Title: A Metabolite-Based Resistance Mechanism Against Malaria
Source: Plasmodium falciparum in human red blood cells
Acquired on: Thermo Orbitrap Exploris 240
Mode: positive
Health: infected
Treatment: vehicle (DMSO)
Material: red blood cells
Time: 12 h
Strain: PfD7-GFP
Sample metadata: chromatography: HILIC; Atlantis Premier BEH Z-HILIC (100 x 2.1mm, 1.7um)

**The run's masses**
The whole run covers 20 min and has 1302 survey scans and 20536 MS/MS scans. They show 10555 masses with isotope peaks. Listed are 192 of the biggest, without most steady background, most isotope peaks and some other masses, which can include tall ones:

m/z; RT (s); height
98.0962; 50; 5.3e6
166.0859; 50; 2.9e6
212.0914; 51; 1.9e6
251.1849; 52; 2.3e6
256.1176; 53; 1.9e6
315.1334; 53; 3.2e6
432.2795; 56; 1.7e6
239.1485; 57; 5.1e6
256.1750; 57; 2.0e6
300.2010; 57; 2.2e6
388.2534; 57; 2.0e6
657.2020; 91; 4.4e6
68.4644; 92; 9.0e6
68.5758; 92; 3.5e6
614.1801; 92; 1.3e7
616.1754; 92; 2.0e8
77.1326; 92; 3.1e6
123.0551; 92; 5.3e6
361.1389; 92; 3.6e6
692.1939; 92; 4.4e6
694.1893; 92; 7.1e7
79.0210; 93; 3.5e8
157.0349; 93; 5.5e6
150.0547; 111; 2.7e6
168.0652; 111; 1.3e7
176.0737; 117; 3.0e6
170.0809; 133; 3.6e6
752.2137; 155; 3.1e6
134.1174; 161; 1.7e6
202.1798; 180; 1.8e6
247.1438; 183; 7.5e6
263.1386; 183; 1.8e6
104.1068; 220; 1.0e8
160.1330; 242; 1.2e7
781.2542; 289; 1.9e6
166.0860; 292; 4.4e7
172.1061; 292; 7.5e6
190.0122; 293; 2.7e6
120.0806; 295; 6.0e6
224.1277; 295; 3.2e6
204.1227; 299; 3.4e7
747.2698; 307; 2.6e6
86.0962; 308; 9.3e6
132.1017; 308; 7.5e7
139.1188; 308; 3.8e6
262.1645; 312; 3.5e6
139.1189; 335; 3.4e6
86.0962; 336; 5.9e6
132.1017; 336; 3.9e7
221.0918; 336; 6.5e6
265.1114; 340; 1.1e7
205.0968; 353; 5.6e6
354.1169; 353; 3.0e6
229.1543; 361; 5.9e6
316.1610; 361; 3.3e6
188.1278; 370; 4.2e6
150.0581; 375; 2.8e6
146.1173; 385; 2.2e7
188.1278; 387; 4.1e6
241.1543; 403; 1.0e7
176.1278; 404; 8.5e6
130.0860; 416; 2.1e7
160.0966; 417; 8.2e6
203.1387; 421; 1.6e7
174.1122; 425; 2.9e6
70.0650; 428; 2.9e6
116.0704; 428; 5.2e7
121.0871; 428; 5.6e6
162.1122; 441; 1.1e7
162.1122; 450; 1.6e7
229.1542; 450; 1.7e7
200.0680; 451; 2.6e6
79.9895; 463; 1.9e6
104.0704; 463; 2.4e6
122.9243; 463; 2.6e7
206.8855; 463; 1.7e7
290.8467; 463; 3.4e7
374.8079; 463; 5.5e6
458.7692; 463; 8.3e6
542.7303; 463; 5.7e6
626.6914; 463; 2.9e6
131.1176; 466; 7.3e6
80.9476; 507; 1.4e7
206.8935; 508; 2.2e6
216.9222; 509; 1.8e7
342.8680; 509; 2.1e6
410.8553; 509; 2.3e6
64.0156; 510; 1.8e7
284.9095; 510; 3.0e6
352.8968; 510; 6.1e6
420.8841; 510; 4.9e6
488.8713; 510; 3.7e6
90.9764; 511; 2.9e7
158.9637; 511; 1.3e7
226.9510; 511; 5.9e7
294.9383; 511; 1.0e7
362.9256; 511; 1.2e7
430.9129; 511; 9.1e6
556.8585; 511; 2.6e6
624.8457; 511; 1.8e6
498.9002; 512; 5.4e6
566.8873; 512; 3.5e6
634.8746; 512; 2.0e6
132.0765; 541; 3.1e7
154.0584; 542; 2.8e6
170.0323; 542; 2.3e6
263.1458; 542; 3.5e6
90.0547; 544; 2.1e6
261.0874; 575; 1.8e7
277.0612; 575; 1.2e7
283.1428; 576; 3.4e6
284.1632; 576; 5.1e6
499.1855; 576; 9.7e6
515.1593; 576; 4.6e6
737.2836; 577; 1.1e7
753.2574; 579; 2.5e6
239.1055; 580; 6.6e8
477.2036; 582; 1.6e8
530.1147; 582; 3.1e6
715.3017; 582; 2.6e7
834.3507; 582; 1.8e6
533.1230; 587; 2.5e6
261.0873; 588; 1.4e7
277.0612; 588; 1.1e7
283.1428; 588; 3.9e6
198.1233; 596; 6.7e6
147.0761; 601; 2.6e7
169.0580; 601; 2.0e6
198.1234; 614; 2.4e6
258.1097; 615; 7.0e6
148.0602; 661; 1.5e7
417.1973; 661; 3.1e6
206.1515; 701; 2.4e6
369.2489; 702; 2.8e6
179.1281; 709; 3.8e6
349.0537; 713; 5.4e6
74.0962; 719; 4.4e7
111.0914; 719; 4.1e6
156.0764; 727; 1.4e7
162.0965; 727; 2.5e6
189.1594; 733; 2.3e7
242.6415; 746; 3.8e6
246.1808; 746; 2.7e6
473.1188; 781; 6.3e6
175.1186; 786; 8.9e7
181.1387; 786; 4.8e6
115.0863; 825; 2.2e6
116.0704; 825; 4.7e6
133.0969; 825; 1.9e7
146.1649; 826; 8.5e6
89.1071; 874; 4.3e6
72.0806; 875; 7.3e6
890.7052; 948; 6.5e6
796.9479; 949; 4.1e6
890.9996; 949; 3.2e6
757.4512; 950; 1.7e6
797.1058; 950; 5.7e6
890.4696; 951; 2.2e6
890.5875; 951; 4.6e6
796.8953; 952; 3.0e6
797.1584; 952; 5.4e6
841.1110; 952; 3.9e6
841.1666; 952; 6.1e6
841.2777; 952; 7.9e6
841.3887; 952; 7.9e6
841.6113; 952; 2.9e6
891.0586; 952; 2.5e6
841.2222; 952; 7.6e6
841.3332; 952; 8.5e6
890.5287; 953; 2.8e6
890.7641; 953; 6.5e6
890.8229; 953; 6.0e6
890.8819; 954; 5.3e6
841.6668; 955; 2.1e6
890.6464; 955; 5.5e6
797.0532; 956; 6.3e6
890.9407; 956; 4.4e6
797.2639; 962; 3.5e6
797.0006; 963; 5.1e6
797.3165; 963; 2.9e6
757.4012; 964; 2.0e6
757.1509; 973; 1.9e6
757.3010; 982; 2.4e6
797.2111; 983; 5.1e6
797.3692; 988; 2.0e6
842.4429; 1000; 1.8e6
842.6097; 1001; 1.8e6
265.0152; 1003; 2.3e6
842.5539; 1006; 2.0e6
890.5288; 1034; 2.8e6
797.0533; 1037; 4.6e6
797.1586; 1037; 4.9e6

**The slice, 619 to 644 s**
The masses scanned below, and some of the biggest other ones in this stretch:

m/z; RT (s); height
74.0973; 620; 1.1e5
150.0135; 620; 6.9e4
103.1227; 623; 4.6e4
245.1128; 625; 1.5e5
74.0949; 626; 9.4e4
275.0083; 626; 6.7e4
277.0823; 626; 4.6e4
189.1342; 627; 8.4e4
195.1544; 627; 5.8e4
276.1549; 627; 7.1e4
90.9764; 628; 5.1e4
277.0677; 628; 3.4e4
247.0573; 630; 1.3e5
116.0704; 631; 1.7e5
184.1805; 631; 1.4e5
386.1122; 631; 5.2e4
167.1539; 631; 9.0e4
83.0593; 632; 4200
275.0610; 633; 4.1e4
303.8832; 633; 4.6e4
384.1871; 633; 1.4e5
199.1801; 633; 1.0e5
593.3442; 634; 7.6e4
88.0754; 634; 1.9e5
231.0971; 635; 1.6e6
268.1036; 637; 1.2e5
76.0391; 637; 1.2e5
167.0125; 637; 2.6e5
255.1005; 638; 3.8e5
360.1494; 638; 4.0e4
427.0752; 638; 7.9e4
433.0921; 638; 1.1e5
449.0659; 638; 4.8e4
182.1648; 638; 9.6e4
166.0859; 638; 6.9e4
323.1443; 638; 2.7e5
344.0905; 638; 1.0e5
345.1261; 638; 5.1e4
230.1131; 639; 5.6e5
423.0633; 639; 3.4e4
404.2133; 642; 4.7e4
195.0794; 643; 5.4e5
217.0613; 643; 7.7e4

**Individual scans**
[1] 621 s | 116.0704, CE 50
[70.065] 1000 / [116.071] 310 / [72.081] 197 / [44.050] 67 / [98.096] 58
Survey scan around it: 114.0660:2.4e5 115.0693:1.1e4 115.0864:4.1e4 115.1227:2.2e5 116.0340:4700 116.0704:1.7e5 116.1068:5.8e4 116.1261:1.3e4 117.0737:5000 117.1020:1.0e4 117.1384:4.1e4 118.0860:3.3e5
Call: C5H10NO2+; most likely C5H9NO2 as [M+H]+. No structure assigned. (p = 0.84).
Structure candidates for C5H9NO2 [M+H]+, most likely first:
Proline, O=C(O)C1CCCN1: 37%
something else: 63%
Fragment ions:
m/z 116.071 C5H10NO2+ (precursor)
m/z 72.081 C4H10N+ (CO2 lost)
m/z 70.065 C4H8N+ (CH2O2 lost)
m/z 44.050 C2H6N+ (C3H4O2 lost)

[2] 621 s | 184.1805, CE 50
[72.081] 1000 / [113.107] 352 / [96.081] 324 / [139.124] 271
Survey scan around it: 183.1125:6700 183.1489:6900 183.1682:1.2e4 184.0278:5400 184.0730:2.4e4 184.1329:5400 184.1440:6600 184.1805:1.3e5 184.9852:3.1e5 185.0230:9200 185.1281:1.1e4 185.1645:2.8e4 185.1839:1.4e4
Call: C10H22N3+; most likely C10H21N3 as [M+H]+. No structure assigned. (p = 0.78).
Fragment ions:
m/z 113.107 C6H13N2+ (C4H9N lost)
m/z 96.081 C6H10N+ (C4H12N2 lost)
m/z 72.081 C4H10N+

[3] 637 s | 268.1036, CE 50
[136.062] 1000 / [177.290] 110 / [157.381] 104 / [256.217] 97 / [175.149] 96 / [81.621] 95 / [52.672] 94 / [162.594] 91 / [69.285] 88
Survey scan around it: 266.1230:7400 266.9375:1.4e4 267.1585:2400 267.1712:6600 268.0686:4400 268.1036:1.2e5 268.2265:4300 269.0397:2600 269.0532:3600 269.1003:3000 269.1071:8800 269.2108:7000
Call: Composition C10H14N5O4+; not identified further. (p = 0.94).
Structure candidates for C10H13N5O4 [M+H]+, most likely first:
2-(hydroxymethyl)-5-(2-imino-1H-purin-9-yl)oxolane-3,4-diol, N=c1nc2c(c[nH]1)ncn2C1OC(CO)C(O)C1O: 15%
2-(6-aminopurin-9-yl)oxane-3,4,5-triol, Nc1ncnc2c1ncn2C1OCC(O)C(O)C1O: 7%
Adenosine, Nc1ncnc2c1ncn2C1OC(CO)C(O)C1O: 5%
something else: 73%
Fragment ions:
m/z 136.062 C5H6N5+

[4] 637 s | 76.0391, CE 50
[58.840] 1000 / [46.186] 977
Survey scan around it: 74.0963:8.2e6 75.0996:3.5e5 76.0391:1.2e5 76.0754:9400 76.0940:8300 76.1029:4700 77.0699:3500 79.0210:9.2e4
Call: Tentative composition C2H6NO2+. A better scan would help confirm this. Much of the strong signal is not assigned to this ion.

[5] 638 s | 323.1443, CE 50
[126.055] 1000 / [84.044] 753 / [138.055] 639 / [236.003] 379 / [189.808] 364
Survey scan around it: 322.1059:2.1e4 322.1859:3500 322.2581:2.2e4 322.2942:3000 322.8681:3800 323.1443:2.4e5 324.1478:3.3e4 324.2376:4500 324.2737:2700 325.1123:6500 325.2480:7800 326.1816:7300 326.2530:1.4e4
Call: C12H23N2O8+; most likely C12H22N2O8 as [M+H]+. No structure assigned. (p = 0.79). Likely class: Organooxygen compounds.
Structure candidates for C12H22N2O8 [M+H]+, most likely first:
3-O-(N-acetyl-glucosaminyl)-threonine, CC(=O)NC1C(OC(C)C(N)C(=O)O)OC(CO)C(O)C1O: 44%
CC(=O)NC1C(NC(C(=O)O)C(C)O)OC(CO)C(O)C1O: 4%
something else: 52%
Fragment ions:
m/z 138.055 C7H8NO2+
m/z 126.055 C6H8NO2+
m/z 84.044 C4H6NO+

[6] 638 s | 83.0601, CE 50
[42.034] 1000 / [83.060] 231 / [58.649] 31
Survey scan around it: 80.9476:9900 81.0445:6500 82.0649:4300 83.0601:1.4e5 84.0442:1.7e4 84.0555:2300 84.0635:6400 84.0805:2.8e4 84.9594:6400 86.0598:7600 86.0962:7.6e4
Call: Composition C4H7N2+; not identified further. A better scan would help confirm this. (p = 0.98).
Fragment ions:
m/z 83.060 C4H7N2+ (precursor)
m/z 42.034 C2H4N+ (C2H3N lost)

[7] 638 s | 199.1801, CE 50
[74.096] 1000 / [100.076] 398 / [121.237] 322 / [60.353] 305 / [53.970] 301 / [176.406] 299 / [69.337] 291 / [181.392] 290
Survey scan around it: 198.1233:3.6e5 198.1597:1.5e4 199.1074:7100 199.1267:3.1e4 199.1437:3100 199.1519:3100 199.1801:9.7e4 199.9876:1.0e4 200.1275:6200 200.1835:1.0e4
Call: C11H23N2O+; most likely C11H22N2O as [M+H]+. No structure assigned. Much of the strong signal is not assigned to this ion.

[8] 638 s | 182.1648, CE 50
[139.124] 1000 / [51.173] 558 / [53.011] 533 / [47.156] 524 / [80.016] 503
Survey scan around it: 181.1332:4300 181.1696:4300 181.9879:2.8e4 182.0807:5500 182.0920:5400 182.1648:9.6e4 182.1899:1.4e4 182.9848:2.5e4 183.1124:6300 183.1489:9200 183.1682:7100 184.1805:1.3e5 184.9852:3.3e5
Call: Composition C10H20N3+; not identified further. A better scan would help confirm this. Much of the strong signal is not assigned to this ion.

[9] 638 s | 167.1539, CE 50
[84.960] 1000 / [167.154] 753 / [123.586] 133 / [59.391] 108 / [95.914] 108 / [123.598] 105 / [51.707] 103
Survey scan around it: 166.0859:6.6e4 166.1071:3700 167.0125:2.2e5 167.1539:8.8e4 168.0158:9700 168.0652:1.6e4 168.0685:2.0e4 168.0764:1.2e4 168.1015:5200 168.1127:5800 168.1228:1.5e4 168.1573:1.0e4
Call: Reads as inorganic or metal-containing ion. A better scan would help confirm this. (p = 0.78) The spectrum may be mixed.

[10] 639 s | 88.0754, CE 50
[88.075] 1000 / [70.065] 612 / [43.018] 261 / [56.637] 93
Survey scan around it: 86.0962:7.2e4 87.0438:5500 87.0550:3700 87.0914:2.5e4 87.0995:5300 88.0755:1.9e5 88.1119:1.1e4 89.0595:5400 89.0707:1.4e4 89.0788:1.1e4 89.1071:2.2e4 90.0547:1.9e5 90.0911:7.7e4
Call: C4H10NO+; most likely C4H9NO as [M+H]+. No structure assigned. (p = 0.88).
Structure candidates for C4H9NO [M+H]+, most likely first:
Dimethylacetamide, CC(=O)N(C)C: 24%
3-aminobutan-2-one, CC(=O)C(C)N: 7%
pyrrolidin-3-ol, OC1CCNC1: 4%
2-(1-Aziridinyl)ethanol, OCCN1CC1: 3%
something else: 62%
Fragment ions:
m/z 88.075 C4H10NO+ (precursor)
m/z 70.065 C4H8N+ (H2O lost)
m/z 43.018 C2H3O+ (C2H7N lost)

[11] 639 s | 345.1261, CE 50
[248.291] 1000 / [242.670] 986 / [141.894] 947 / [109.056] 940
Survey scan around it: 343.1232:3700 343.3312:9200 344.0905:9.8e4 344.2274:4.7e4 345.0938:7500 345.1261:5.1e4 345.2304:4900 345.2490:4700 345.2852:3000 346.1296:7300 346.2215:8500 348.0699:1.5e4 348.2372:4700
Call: Elutes with scan 5, and together they fit one molecule, C12H22N2O8, as [M+H]+ there and [M+Na]+ here. That would make the ion C12H22N2NaO8+.

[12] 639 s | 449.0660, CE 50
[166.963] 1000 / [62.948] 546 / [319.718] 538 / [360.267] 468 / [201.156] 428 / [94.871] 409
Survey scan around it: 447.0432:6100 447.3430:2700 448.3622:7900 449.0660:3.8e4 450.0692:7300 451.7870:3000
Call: Reads as inorganic or metal-containing ion. (p = 0.65)

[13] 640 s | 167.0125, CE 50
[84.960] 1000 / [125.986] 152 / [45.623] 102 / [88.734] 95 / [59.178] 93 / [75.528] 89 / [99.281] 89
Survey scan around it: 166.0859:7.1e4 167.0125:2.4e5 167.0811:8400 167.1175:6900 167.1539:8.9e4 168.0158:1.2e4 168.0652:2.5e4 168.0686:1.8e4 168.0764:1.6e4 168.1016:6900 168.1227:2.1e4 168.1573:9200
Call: Reads as inorganic or metal-containing ion. A better scan would help confirm this. (p = 0.78)

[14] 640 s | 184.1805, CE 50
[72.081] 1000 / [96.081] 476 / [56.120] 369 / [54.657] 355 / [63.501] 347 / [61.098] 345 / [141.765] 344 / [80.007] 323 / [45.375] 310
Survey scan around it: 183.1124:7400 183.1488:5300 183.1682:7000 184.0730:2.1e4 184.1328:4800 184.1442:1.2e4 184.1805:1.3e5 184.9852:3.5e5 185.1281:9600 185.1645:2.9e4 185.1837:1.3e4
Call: C10H22N3+; most likely C10H21N3 as [M+H]+. No structure assigned. Much of the strong signal is not assigned to this ion.

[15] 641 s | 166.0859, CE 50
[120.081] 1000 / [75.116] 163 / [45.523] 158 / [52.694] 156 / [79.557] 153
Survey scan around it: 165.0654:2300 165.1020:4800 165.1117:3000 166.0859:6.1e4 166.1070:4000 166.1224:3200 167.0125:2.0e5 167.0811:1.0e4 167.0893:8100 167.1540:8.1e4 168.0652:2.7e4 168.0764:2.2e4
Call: C9H12NO2+; most likely C9H11NO2 as [M+H]+. No structure assigned. A better scan would help confirm this. (p = 0.78).
Structure candidates for C9H11NO2 [M+H]+, most likely first:
Phenylalanine, NC(Cc1ccccc1)C(=O)O: 13%
something else: 87%
Fragment ions:
m/z 120.081 C8H10N+ (CH2O2 lost)

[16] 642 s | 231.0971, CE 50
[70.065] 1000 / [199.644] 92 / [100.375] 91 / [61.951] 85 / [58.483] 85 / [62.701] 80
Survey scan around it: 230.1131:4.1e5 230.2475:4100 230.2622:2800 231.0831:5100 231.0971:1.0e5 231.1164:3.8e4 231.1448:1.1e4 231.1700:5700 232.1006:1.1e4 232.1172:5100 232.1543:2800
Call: [M+H]+ of C9H14N2O5; a weak lead is H-Pro-Asp-OH, O=C(O)CC(NC(=O)C1CCCN1)C(=O)O or something close to it. A better scan would help confirm this. (p = 0.61).
Fragment ions:
m/z 70.065 C4H8N+

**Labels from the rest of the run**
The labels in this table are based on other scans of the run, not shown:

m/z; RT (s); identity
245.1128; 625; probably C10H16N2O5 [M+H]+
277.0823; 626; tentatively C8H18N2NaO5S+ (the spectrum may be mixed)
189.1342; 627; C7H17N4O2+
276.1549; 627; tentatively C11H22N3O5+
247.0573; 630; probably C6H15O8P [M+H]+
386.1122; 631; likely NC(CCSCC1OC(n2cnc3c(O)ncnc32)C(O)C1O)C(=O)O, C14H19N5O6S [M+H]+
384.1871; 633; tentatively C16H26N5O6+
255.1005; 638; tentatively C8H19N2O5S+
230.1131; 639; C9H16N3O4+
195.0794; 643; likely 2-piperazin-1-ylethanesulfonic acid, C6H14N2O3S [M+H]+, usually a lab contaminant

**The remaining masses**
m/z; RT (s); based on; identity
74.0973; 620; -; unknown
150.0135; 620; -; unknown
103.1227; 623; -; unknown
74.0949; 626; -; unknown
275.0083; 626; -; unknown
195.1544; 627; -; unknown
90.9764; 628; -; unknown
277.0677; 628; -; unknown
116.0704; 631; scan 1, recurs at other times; probably C5H9NO2 [M+H]+ (perhaps background, or a peak's tail)
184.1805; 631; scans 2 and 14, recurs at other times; probably C10H21N3 [M+H]+ (perhaps background, or a peak's tail)
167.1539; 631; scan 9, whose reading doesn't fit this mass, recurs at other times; unknown (perhaps background, or a peak's tail)
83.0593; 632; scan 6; probably C4H7N2+
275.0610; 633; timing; probably [M+2Na-H]+ of the molecule that gives 231.0971 (tentatively H-Pro-Asp-OH or an isomer)
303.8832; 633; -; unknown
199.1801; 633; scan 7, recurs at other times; probably C11H22N2O [M+H]+ (the spectrum may be mixed) (perhaps background, or a peak's tail)
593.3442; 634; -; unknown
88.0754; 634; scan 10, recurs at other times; probably C4H9NO [M+H]+ (perhaps background, or a peak's tail)
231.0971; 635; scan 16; tentatively H-Pro-Asp-OH or an isomer, C9H14N2O5 [M+H]+
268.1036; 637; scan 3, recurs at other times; C10H14N5O4+ (perhaps background, or a peak's tail)
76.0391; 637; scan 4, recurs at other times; tentatively C2H6NO2+ (the spectrum may be mixed) (perhaps background, or a peak's tail)
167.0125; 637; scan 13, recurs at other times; probably an inorganic or metal-containing ion (perhaps background, or a peak's tail)
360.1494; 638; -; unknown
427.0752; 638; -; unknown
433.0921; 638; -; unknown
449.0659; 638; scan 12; probably an inorganic or metal-containing ion
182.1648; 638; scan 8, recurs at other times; probably C10H20N3+ (the spectrum may be mixed) (perhaps background, or a peak's tail)
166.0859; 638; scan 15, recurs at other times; probably C9H11NO2 [M+H]+ (perhaps background, or a peak's tail)
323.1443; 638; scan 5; probably C12H22N2O8 [M+H]+
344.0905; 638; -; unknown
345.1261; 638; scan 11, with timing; probably [M+Na]+ of the molecule that gives 323.1443 (C12H22N2O8)
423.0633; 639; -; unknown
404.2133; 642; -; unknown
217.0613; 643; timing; probably [M+Na]+ of the molecule that gives 195.0794 (likely 2-piperazin-1-ylethanesulfonic acid), usually a lab contaminant

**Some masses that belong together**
- At 635 s, 2 masses probably come from one molecule, tentatively H-Pro-Asp-OH or an isomer (C9H14N2O5): 231.0971 [M+H]+ and 275.0610 [M+2Na-H]+.
- At 638 s, 2 masses probably come from one molecule, C12H22N2O8: 323.1443 [M+H]+ and 345.1261 [M+Na]+.
- At 643 s, 2 masses probably come from one molecule, likely 2-piperazin-1-ylethanesulfonic acid (C6H14N2O3S), usually a lab contaminant: 195.0794 [M+H]+ and 217.0613 [M+Na]+.